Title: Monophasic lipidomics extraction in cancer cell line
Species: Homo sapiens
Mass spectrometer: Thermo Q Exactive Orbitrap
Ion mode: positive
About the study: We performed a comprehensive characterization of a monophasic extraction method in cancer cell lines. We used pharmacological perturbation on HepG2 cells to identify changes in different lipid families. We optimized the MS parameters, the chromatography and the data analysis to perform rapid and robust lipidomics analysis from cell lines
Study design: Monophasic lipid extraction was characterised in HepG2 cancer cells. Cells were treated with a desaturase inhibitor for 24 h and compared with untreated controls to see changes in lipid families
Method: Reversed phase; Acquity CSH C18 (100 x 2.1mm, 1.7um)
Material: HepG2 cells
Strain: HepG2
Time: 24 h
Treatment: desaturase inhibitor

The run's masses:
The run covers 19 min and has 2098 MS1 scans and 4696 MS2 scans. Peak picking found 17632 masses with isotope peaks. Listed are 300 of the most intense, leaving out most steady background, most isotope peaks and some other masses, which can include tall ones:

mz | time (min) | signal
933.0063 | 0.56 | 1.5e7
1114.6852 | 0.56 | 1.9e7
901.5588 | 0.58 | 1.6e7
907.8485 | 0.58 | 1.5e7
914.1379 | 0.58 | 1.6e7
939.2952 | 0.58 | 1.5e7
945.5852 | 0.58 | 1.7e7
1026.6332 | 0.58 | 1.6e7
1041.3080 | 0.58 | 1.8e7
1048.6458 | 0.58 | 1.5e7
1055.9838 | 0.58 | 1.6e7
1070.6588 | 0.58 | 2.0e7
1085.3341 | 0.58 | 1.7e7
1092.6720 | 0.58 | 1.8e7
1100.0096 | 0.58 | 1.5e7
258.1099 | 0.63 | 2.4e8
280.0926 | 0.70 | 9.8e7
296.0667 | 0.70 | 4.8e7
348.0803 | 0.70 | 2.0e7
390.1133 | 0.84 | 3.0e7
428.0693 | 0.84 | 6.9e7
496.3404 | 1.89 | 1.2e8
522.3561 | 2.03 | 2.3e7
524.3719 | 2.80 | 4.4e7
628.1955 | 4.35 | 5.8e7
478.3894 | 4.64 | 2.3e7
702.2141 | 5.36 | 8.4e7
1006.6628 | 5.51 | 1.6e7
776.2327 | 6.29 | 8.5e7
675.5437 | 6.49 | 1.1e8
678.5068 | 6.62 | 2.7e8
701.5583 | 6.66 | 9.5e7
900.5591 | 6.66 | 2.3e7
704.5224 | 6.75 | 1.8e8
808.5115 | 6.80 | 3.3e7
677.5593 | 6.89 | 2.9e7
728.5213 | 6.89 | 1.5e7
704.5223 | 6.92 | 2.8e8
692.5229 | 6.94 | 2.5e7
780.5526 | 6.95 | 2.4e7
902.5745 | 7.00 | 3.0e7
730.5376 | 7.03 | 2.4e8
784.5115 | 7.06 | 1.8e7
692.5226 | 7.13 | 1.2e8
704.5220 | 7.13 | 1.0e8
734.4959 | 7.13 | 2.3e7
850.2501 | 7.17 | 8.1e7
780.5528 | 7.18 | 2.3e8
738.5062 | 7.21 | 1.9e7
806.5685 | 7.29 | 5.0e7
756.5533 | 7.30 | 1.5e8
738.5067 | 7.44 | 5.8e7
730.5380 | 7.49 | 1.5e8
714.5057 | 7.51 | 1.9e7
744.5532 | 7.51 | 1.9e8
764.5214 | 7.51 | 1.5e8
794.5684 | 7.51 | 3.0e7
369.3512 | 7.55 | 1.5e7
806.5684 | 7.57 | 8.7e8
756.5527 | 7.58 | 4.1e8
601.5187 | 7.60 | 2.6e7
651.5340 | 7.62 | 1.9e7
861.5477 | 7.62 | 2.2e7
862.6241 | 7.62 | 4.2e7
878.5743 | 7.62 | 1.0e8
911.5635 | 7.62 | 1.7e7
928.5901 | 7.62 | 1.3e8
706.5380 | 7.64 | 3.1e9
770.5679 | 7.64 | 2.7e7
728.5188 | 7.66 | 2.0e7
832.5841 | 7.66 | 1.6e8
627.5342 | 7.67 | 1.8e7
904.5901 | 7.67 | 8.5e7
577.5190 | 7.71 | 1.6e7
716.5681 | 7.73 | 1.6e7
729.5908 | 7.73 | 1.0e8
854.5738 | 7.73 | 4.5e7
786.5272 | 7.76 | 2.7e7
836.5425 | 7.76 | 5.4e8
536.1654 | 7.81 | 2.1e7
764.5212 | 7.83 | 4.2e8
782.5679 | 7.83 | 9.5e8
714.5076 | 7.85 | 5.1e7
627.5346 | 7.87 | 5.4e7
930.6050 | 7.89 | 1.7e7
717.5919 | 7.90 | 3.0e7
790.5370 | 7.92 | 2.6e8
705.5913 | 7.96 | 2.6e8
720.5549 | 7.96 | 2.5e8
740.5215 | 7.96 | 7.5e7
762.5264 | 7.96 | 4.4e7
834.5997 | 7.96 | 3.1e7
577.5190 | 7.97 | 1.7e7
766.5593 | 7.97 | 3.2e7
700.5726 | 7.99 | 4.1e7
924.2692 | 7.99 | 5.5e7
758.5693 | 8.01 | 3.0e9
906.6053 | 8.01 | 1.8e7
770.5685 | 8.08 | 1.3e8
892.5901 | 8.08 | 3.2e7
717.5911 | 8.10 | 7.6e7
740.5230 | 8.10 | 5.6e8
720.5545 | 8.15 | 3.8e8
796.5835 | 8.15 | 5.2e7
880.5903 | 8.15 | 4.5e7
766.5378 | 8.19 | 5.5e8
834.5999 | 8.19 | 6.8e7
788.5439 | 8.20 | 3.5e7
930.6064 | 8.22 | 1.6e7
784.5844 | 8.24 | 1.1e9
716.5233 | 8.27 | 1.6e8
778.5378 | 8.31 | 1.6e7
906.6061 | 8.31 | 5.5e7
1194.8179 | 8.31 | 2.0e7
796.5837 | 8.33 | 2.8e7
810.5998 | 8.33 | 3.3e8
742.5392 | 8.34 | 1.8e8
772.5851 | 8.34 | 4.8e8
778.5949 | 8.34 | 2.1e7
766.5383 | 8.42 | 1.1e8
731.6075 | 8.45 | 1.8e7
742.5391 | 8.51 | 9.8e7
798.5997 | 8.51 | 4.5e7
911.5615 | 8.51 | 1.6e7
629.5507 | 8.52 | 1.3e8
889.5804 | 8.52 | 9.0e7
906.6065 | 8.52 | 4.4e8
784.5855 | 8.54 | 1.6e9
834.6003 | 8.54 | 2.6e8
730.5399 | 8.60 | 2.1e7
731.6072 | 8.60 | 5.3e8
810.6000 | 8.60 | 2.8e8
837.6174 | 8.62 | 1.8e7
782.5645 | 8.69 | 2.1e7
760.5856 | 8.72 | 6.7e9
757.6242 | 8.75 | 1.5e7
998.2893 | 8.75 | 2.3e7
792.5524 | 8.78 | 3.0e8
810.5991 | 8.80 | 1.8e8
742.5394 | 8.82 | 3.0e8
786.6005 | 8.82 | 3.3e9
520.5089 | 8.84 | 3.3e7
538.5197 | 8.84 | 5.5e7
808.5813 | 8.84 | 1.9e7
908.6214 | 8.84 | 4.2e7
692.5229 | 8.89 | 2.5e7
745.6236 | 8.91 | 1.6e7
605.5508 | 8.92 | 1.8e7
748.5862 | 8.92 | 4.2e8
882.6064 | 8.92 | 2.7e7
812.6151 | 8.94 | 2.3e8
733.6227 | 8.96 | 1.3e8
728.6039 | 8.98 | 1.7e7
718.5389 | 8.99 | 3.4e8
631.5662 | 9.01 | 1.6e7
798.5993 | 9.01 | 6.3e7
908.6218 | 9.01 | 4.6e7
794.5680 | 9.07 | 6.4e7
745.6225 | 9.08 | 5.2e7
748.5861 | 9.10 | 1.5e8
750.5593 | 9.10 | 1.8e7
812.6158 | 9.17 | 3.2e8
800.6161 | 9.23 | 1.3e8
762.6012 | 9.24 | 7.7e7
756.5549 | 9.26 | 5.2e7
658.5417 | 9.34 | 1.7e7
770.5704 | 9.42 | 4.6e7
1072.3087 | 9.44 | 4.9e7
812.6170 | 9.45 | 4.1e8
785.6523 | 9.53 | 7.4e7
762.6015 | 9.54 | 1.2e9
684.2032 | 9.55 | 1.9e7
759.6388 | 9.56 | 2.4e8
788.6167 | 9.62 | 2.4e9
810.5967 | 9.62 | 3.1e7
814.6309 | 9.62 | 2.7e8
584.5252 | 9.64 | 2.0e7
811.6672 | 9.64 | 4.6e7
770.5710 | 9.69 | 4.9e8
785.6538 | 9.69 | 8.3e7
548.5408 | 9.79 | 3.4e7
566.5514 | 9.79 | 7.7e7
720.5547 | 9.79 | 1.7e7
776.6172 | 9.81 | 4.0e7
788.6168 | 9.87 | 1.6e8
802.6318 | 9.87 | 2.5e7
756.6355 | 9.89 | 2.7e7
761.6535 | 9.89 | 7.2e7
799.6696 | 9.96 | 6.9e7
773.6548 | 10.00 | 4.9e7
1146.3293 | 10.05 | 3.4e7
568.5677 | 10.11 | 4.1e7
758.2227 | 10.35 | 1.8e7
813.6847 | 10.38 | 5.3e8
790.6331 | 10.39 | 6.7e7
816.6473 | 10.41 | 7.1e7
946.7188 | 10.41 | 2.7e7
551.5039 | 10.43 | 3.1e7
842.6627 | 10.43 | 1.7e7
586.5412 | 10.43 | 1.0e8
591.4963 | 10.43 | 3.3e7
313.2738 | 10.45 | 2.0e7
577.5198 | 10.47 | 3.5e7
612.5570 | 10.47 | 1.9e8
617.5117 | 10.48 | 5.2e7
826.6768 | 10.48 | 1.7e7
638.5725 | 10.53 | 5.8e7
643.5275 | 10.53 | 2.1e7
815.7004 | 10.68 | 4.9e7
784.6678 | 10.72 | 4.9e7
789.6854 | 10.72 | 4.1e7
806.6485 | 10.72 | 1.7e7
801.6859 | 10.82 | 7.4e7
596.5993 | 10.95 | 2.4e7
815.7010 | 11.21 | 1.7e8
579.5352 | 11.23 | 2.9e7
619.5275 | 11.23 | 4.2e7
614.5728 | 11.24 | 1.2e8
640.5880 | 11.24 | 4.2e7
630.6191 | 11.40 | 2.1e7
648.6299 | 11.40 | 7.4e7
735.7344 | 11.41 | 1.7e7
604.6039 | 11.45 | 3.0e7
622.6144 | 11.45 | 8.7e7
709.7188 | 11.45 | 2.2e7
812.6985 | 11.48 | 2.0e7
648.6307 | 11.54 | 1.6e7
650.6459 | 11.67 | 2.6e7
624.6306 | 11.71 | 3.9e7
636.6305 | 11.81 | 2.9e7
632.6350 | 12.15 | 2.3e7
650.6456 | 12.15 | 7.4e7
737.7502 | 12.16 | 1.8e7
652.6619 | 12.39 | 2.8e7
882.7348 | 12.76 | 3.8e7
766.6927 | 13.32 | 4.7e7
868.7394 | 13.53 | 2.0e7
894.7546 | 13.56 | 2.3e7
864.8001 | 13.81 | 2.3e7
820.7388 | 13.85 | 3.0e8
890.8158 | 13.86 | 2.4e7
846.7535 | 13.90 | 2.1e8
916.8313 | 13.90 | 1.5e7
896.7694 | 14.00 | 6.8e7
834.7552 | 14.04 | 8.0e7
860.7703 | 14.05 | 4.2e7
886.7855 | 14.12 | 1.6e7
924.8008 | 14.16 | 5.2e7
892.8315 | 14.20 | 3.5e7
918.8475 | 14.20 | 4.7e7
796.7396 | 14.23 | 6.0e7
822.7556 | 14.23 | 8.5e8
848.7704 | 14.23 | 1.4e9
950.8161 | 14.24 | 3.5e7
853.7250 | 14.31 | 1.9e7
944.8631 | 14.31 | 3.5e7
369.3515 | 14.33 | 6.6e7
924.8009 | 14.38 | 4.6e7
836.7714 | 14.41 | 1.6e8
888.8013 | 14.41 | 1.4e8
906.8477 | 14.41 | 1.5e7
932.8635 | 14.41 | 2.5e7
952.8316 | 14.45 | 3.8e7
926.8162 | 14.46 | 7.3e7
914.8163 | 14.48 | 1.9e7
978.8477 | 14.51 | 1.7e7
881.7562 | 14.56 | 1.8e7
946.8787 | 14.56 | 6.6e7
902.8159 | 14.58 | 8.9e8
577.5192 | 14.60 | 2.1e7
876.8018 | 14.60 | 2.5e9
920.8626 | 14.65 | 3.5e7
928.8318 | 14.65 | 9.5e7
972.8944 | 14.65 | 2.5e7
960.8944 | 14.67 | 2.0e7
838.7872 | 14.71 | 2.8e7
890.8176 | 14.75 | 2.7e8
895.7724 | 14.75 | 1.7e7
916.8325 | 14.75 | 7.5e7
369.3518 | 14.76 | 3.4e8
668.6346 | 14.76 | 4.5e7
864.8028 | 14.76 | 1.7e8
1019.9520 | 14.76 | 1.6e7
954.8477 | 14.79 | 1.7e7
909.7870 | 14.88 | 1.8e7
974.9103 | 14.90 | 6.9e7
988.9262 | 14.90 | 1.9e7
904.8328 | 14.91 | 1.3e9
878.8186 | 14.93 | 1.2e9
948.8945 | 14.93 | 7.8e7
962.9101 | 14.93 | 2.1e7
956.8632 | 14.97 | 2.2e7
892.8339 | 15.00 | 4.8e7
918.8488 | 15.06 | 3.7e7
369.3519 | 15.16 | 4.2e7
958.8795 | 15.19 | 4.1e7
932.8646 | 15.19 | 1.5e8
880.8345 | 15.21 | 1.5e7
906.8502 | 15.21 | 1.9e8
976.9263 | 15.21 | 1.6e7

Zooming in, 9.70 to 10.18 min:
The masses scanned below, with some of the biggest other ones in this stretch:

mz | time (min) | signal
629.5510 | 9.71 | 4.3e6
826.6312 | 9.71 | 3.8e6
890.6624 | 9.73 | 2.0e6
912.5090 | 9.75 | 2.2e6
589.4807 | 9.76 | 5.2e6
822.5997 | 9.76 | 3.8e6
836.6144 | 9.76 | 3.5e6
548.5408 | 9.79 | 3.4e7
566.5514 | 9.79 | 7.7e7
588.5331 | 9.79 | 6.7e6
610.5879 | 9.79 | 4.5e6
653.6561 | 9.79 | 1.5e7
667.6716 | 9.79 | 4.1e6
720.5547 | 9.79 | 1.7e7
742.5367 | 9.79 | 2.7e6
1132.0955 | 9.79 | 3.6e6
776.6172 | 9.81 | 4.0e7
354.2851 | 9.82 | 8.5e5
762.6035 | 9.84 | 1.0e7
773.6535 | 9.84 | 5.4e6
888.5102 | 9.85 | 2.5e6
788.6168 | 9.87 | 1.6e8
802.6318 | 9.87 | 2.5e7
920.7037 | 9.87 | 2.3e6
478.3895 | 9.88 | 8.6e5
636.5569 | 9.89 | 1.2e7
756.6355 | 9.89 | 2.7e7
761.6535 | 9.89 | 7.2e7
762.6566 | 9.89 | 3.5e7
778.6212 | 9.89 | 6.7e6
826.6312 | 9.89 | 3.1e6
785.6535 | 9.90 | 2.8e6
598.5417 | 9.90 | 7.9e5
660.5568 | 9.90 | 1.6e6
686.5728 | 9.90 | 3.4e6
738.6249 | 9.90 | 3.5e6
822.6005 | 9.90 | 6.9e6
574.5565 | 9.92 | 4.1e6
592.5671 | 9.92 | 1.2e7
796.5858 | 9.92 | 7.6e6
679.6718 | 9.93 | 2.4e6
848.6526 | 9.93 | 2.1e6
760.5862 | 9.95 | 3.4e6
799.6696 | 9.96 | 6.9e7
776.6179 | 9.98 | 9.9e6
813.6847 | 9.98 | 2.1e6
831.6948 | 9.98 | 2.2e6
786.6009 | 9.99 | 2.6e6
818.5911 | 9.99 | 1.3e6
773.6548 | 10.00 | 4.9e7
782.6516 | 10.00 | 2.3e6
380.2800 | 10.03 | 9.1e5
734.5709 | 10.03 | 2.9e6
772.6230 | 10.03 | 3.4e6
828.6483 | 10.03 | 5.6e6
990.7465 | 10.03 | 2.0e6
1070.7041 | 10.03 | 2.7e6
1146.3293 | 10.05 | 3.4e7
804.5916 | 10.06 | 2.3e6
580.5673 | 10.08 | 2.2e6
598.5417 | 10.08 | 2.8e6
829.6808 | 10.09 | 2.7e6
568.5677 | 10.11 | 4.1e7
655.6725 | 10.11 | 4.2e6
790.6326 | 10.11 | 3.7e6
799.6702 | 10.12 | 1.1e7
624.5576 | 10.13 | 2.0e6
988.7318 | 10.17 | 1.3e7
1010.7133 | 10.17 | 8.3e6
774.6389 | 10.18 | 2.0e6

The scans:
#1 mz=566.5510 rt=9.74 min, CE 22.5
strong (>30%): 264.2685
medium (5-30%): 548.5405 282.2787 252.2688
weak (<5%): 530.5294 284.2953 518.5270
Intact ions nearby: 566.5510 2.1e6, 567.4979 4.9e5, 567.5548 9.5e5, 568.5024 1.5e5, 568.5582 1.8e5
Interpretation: Level 3: Cer 18:1;O2/18:0 | C36H71NO3 | [M+H]+. Double-bond positions are not determined.
Assigned peaks: 252.2688: C17H34N+; 264.2685: C18H34N+; 282.2787: C18H36NO+; 530.5294: C36H68NO+ (loss of 2 H2O); 548.5405: C36H70NO2+ (loss of H2O)

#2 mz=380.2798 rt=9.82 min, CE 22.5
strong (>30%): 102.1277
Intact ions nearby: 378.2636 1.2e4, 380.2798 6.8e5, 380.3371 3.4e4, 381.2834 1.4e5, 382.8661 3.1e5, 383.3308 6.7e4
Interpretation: Tentative composition C22H38NO4+. This scan alone may not settle the call.
Assigned peaks: 102.1277: C6H16N+

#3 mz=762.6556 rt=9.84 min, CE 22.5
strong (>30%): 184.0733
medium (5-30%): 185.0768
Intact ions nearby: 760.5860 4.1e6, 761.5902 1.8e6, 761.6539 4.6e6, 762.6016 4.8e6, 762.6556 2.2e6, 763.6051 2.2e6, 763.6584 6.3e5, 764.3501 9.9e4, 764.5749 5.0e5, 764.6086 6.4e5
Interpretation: Likely the lipid SM 38:0;O2 (C43H89N2O6P, [M+H]+). The selected precursor is its M+1 isotope peak. The spectrum may be mixed.

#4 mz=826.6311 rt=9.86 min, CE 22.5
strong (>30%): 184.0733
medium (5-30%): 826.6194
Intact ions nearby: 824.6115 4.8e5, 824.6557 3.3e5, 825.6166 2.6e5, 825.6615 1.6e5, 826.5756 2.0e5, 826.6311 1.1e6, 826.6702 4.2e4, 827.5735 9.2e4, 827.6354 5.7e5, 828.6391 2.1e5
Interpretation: Likely formula C47H88NO8P ([M+H]+, ion C47H89NO8P+).
Assigned peaks: 184.0733: C5H15NO4P+

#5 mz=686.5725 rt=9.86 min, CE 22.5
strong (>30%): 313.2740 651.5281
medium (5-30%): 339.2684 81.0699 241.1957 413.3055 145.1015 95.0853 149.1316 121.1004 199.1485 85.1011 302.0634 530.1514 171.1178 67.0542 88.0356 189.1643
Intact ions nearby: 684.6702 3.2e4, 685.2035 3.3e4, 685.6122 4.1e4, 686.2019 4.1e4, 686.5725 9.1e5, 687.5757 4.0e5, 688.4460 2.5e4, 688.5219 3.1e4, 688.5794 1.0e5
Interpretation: Likely formula C43H72O5 ([M+NH4]+, ion C43H76NO5+).
Assigned peaks: 67.0542: C5H7+; 81.0699: C6H9+; 85.1011: C6H13+; 95.0853: C7H11+; 121.1004: C9H13+; 145.1015: C11H13+; 149.1316: C11H17+; 171.1178: C13H15+; 189.1643: C14H21+; 199.1485: C15H19+; 241.1957: C18H25+; 313.2740: C19H37O3+; 339.2684: C24H35O+; 413.3055: C27H41O3+

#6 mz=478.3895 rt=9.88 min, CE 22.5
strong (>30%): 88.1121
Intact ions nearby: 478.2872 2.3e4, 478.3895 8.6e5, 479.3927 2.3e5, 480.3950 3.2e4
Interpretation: The ion is C29H52NO4+. This scan alone may not settle the call.
Assigned peaks: 88.1121: C5H14N+

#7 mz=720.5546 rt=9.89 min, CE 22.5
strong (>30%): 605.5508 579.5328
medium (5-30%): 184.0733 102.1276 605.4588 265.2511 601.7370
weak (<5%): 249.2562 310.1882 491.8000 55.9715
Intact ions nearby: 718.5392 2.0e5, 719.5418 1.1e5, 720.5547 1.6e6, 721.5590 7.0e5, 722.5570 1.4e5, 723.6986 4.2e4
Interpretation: The ion is C39H79NO8P+. Likely class: Glycerophospholipids.
Assigned peaks: 102.1276: C6H16N+; 184.0733: C5H15NO4P+; 249.2562: C18H33+; 265.2511: C18H33O+; 579.5328: C37H71O4+ (loss of C2H8NO4P)

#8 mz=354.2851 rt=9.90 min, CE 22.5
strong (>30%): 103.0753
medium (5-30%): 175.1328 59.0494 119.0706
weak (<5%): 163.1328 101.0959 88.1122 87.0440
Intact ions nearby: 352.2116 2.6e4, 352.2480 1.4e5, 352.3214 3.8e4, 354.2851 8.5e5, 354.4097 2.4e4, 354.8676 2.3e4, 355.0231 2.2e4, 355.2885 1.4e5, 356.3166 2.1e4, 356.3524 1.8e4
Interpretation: Likely formula C17H36O6 ([M+NH4]+, ion C17H40NO6+).
Assigned peaks: 59.0494: C3H7O+; 103.0753: C5H11O2+; 119.0706: C5H11O3+; 163.1328: C8H19O3+ (loss of C9H21NO3); 175.1328: C9H19O3+
Possible structures for C17H36O6 [M+NH4]+ (probability): CCCCOCCOCCOCOCCOCCOCCCC: 0.24; not listed: 0.76

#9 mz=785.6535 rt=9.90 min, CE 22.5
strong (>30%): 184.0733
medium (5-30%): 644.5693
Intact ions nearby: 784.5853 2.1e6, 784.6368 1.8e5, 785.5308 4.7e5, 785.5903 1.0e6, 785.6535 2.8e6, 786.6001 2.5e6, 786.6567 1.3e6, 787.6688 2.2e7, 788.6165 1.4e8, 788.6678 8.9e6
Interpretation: Lipid SM 40:2;O2 (C45H89N2O6P, [M+H]+); chains and positions are not fixed.
Assigned peaks: 184.0733: C5H15NO4P+

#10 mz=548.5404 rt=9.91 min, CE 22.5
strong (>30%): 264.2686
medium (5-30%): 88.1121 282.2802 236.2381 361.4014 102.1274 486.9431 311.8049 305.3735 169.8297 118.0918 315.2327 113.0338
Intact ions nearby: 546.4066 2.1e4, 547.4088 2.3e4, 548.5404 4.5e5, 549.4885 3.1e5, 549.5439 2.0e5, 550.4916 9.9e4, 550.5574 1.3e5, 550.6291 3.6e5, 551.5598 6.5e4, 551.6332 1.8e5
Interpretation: Comes out with scan 1, and together they fit one molecule, C36H71NO3, as [M+H]+ there and [M+H-H2O]+ here. The ion is then C36H70NO2+.
Assigned peaks: 88.1121: C5H14N+; 102.1274: C6H16N+; 236.2381: C16H30N+; 264.2686: C18H34N+; 282.2802: C18H36NO+

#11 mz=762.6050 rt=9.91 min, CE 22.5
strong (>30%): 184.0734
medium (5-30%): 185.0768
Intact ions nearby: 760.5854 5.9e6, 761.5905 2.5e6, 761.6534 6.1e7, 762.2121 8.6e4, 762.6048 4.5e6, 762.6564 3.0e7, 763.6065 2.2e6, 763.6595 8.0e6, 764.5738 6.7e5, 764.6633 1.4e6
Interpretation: Likely formula C42H84NO8P ([M+H]+, ion C42H85NO8P+). Likely class: Glycerophospholipids.
Assigned peaks: 184.0734: C5H15NO4P+

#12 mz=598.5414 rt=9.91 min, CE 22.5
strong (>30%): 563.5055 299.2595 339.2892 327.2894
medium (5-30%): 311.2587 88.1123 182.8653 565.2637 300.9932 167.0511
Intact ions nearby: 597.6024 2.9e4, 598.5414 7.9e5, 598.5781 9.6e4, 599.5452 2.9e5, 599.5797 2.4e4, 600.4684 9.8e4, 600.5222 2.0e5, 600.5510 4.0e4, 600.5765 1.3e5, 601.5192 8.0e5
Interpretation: The ion is C36H72NO5+.
Assigned peaks: 299.2595: C18H35O3+; 311.2587: C19H35O3+; 327.2894: C20H39O3+; 339.2892: C21H39O3+; 563.5055: C36H67O4+ (loss of H2O + NH3)

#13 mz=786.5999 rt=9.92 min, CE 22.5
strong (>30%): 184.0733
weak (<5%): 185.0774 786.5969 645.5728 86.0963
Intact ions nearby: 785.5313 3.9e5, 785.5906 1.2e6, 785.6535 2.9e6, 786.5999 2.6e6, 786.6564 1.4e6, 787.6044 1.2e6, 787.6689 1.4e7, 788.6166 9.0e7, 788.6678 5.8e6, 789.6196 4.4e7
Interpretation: The ion is C44H85NO8P+.
Assigned peaks: 184.0733: C5H15NO4P+; 786.5969: precursor

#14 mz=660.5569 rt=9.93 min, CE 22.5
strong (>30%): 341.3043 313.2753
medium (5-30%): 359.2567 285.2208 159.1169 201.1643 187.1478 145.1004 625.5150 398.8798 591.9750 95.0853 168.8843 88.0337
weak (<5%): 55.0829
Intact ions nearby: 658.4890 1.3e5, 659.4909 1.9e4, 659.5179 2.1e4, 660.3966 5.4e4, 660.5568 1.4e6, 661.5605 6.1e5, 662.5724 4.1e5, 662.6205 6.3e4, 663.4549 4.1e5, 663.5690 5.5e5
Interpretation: Lipid: DG 38:5 (C41H70O5, [M+NH4]+).
Assigned peaks: 95.0853: C7H11+; 145.1004: C11H13+; 159.1169: C12H15+; 187.1478: C14H19+; 201.1643: C15H21+; 285.2208: C20H29O+; 313.2753: C19H37O3+; 341.3043: C21H41O3+; 359.2567: C23H35O3+

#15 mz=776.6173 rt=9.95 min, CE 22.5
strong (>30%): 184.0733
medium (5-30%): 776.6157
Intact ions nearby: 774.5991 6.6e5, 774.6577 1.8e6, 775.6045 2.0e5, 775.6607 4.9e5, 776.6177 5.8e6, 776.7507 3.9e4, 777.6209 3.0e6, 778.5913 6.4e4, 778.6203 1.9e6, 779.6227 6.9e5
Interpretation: Lipid PC 35:0 (C43H86NO8P, [M+H]+); chains and positions are not fixed.
Assigned peaks: 184.0733: C5H15NO4P+; 776.6157: precursor

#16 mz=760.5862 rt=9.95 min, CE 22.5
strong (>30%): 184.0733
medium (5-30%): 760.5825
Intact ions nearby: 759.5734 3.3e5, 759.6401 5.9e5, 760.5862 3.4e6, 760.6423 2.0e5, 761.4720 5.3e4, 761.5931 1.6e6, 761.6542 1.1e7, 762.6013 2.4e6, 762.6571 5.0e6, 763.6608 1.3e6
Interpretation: Likely formula C42H82NO8P ([M+H]+, ion C42H83NO8P+). This scan alone may not settle the call.
Assigned peaks: 184.0733: C5H15NO4P+; 760.5825: precursor

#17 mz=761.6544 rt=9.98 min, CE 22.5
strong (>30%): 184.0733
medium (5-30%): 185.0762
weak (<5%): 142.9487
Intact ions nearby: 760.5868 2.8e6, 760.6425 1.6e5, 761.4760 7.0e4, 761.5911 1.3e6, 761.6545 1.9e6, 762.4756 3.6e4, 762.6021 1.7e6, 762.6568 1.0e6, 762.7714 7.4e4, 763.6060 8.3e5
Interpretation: Lipid SM 38:0;O2 (C43H89N2O6P, [M+H]+); chains and positions are not fixed.
Assigned peaks: 184.0733: C5H15NO4P+

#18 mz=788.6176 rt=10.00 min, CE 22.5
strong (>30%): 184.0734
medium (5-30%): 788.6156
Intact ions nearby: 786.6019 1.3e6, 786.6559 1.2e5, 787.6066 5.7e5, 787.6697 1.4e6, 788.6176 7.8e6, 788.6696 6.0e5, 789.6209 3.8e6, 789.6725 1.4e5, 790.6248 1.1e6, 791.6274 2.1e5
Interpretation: Likely formula C44H86NO8P ([M+H]+, ion C44H87NO8P+).
Assigned peaks: 184.0734: C5H15NO4P+; 788.6156: precursor

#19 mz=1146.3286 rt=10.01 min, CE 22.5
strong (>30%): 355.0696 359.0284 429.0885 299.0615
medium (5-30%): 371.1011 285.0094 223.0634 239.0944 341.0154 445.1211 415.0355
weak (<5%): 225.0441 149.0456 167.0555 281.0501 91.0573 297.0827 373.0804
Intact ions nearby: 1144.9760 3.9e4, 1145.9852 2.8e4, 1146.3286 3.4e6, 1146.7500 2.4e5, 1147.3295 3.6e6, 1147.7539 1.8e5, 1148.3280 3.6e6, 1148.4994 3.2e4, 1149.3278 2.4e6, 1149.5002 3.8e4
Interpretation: Reads as siloxane background ion.

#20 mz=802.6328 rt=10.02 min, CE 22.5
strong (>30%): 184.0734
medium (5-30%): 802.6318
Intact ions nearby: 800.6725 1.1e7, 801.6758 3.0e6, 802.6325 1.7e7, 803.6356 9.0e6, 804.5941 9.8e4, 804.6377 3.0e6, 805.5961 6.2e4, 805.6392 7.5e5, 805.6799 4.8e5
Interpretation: Likely formula C45H88NO8P ([M+H]+, ion C45H89NO8P+).
Assigned peaks: 184.0734: C5H15NO4P+; 802.6318: precursor

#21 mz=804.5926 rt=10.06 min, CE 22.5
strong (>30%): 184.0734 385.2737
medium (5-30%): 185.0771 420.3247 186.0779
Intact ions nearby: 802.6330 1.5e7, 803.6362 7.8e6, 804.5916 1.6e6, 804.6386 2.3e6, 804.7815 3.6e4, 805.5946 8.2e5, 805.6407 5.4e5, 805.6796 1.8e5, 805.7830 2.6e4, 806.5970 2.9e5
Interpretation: The ion is C47H83NO7P+.
Assigned peaks: 184.0734: C5H15NO4P+

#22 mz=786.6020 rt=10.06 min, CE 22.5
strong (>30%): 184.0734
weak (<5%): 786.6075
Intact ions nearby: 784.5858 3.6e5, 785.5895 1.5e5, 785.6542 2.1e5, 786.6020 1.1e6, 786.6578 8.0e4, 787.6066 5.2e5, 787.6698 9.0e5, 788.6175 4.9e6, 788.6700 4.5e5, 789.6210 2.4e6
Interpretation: PC 36:2, C44H84NO8P, [M+H]+; phosphatidylcholine by its class-specific fragments.
Assigned peaks: 184.0734: C5H15NO4P+; 786.6075: precursor

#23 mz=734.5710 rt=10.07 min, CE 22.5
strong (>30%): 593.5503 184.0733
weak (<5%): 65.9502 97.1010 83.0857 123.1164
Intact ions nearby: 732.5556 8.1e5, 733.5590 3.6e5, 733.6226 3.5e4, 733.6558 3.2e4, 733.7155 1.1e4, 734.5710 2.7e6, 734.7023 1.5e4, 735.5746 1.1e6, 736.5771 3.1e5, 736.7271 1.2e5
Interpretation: The ion is C40H81NO8P+.
Assigned peaks: 184.0733: C5H15NO4P+; 593.5503: C38H73O4+ (loss of C2H8NO4P)

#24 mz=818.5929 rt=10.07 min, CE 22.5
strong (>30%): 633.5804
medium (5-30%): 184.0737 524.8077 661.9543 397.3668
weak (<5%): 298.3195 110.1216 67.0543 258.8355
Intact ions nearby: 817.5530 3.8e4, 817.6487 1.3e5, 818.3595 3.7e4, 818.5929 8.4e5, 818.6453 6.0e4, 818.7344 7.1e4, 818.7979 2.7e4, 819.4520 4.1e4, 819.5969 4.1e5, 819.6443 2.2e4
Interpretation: Lipid: PS 38:1 (C44H84NO10P, [M+H]+).
Assigned peaks: 67.0543: C5H7+; 397.3668: C25H49O3+; 633.5804: C41H77O4+ (loss of C3H8NO6P)

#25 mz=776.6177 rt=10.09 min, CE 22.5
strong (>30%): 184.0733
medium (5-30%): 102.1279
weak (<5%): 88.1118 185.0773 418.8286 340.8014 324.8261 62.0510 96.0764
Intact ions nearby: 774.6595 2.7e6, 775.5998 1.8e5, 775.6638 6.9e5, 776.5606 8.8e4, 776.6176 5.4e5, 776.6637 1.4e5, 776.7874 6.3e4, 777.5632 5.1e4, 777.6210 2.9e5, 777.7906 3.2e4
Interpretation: Fragments are those of a phosphatidylcholine. Mass fits PC 35:0, C43H86NO8P, as [M+H]+.
Assigned peaks: 88.1118: C5H14N+; 102.1279: C6H16N+; 184.0733: C5H15NO4P+

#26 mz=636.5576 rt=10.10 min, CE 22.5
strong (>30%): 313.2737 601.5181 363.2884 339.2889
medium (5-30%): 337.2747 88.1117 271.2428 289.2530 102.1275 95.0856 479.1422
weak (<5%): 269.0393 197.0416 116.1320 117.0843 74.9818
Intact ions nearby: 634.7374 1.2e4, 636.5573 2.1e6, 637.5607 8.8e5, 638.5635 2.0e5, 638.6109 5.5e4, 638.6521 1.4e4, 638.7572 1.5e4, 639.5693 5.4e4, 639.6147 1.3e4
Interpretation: The ion is C39H74NO5+. Likely class: Glycerolipids.
Assigned peaks: 95.0856: C7H11+; 271.2428: C20H31+; 289.2530: C20H33O+; 313.2737: C19H37O3+; 337.2747: C21H37O3+; 339.2889: C21H39O3+; 363.2884: C23H39O3+; 601.5181: C39H69O4+ (loss of H2O + NH3)

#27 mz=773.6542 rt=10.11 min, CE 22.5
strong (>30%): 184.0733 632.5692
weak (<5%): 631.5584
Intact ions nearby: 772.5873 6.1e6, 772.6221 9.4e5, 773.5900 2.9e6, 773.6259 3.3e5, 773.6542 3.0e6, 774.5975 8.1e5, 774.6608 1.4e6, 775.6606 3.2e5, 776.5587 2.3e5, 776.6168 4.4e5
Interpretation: Lipid SM 39:1;O2 (C44H89N2O6P, [M+H]+); chains and positions are not fixed.
Assigned peaks: 184.0733: C5H15NO4P+

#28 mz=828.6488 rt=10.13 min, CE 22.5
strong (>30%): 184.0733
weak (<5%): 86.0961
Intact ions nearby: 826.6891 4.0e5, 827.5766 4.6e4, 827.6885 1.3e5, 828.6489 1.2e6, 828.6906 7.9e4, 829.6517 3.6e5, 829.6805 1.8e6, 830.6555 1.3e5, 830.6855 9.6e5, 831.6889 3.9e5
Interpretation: The ion is C47H91NO8P+. Likely class: Glycerophospholipids.
Assigned peaks: 184.0733: C5H15NO4P+

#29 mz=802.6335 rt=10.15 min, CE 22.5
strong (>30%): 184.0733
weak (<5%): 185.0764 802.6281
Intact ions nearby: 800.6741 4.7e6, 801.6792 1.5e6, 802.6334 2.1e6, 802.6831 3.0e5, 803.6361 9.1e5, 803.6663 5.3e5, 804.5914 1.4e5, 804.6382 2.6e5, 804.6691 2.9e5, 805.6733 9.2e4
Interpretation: Likely formula C45H88NO8P ([M+H]+, ion C45H89NO8P+). Likely class: Glycerophospholipids.
Assigned peaks: 184.0733: C5H15NO4P+; 802.6281: precursor

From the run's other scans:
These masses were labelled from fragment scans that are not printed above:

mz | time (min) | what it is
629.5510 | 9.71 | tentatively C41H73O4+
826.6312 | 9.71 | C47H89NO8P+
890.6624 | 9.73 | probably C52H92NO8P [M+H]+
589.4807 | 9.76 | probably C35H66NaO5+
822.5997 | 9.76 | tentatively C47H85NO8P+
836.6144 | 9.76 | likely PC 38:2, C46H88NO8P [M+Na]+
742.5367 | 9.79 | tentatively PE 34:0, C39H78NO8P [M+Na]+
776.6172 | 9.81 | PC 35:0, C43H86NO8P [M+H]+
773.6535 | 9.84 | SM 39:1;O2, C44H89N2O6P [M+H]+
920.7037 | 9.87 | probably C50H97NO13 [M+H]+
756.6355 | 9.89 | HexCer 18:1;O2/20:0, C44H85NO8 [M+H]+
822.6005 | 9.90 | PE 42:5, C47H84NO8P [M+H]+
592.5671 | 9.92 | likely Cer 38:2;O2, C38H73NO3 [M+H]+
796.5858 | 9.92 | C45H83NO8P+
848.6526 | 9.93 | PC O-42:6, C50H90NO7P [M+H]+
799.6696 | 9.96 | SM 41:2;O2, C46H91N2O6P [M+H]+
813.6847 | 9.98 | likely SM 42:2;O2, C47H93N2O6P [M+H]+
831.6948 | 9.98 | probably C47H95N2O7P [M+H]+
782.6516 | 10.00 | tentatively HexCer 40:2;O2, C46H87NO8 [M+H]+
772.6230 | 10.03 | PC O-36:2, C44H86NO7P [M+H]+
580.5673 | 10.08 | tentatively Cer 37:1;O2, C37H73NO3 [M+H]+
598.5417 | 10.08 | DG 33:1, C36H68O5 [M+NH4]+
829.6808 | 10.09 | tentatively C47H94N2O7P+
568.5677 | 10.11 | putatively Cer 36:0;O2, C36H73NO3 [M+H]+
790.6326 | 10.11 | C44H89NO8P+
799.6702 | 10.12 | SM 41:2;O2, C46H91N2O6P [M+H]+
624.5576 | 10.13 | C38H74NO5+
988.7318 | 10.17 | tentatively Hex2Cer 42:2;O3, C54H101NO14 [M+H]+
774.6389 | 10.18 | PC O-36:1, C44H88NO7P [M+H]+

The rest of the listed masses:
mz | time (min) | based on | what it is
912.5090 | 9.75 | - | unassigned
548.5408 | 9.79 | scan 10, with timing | probably [M+H-H2O]+ of the molecule that gives 566.5514 (Cer 18:1;O2/18:0)
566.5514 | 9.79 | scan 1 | Cer 18:1;O2/18:0, C36H71NO3 [M+H]+
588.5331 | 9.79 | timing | probably [M+Na]+ of the molecule that gives 566.5514 (Cer 18:1;O2/18:0)
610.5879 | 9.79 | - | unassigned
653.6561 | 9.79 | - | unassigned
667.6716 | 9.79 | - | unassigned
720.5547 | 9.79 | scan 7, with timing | probably [M+H]+ of the molecule that gives 742.5367 (tentatively PE 34:0)
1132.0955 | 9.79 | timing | probably [2M+H]+ of the molecule that gives 566.5514 (Cer 18:1;O2/18:0)
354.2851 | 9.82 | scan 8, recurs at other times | probably C17H36O6 [M+NH4]+ (perhaps background, or a peak's tail)
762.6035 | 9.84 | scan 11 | probably C42H84NO8P [M+H]+
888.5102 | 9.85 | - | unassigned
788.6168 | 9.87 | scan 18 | probably C44H86NO8P [M+H]+
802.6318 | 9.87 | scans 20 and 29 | probably C45H88NO8P [M+H]+
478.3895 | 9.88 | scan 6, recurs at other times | probably C29H52NO4+ (perhaps background, or a peak's tail)
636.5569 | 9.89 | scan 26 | C39H74NO5+
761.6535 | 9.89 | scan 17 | SM 38:0;O2, C43H89N2O6P [M+H]+
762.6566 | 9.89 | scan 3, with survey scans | probably an isotope peak of 761.6535
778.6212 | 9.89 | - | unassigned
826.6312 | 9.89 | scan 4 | probably C47H88NO8P [M+H]+
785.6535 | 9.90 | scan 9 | SM 40:2;O2, C45H89N2O6P [M+H]+
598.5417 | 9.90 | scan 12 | C36H72NO5+
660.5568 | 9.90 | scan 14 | DG 38:5, C41H70O5 [M+NH4]+
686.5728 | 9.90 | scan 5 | probably C43H72O5 [M+NH4]+
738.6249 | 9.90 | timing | probably [M+H-H2O]+ of the molecule that gives 756.6355 (HexCer 18:1;O2/20:0)
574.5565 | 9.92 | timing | probably [M+H-H2O]+ of the molecule that gives 592.5671 (likely Cer 38:2;O2)
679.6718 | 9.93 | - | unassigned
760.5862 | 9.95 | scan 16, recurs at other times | probably C42H82NO8P [M+H]+ (perhaps background, or a peak's tail)
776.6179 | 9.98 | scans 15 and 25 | PC 35:0, C43H86NO8P [M+H]+
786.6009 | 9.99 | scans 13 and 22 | PC 36:2, C44H84NO8P [M+H]+
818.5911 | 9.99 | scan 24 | PS 38:1, C44H84NO10P [M+H]+
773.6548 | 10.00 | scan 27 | SM 39:1;O2, C44H89N2O6P [M+H]+
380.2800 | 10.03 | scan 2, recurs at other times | tentatively C22H38NO4+ (perhaps background, or a peak's tail)
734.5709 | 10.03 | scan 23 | C40H81NO8P+
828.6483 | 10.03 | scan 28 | C47H91NO8P+
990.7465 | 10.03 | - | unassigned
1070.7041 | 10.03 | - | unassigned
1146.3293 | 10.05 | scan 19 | probably a siloxane background ion
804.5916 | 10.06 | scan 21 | C47H83NO7P+
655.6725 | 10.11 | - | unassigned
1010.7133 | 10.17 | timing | probably [M+Na]+ of the molecule that gives 988.7318 (tentatively Hex2Cer 42:2;O3)

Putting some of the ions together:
- At 9.79 min, 4 masses probably come from one molecule, Cer 18:1;O2/18:0 (C36H71NO3): 566.5514 [M+H]+, 588.5331 [M+Na]+, 548.5408 [M+H-H2O]+ and 1132.0955 [2M+H]+.
- At 9.79 min, 2 masses probably come from one molecule, tentatively PE 34:0 (C39H78NO8P): 742.5367 [M+Na]+ and 720.5547 [M+H]+.
- At 9.89 min, 2 masses probably come from one molecule, HexCer 18:1;O2/20:0 (C44H85NO8): 756.6355 [M+H]+ and 738.6249 [M+H-H2O]+.
- At 9.92 min, 2 masses probably come from one molecule, likely Cer 38:2;O2 (C38H73NO3): 592.5671 [M+H]+ and 574.5565 [M+H-H2O]+.
- At 10.17 min, 2 masses probably come from one molecule, tentatively Hex2Cer 42:2;O3 (C54H101NO14): 988.7318 [M+H]+ and 1010.7133 [M+Na]+.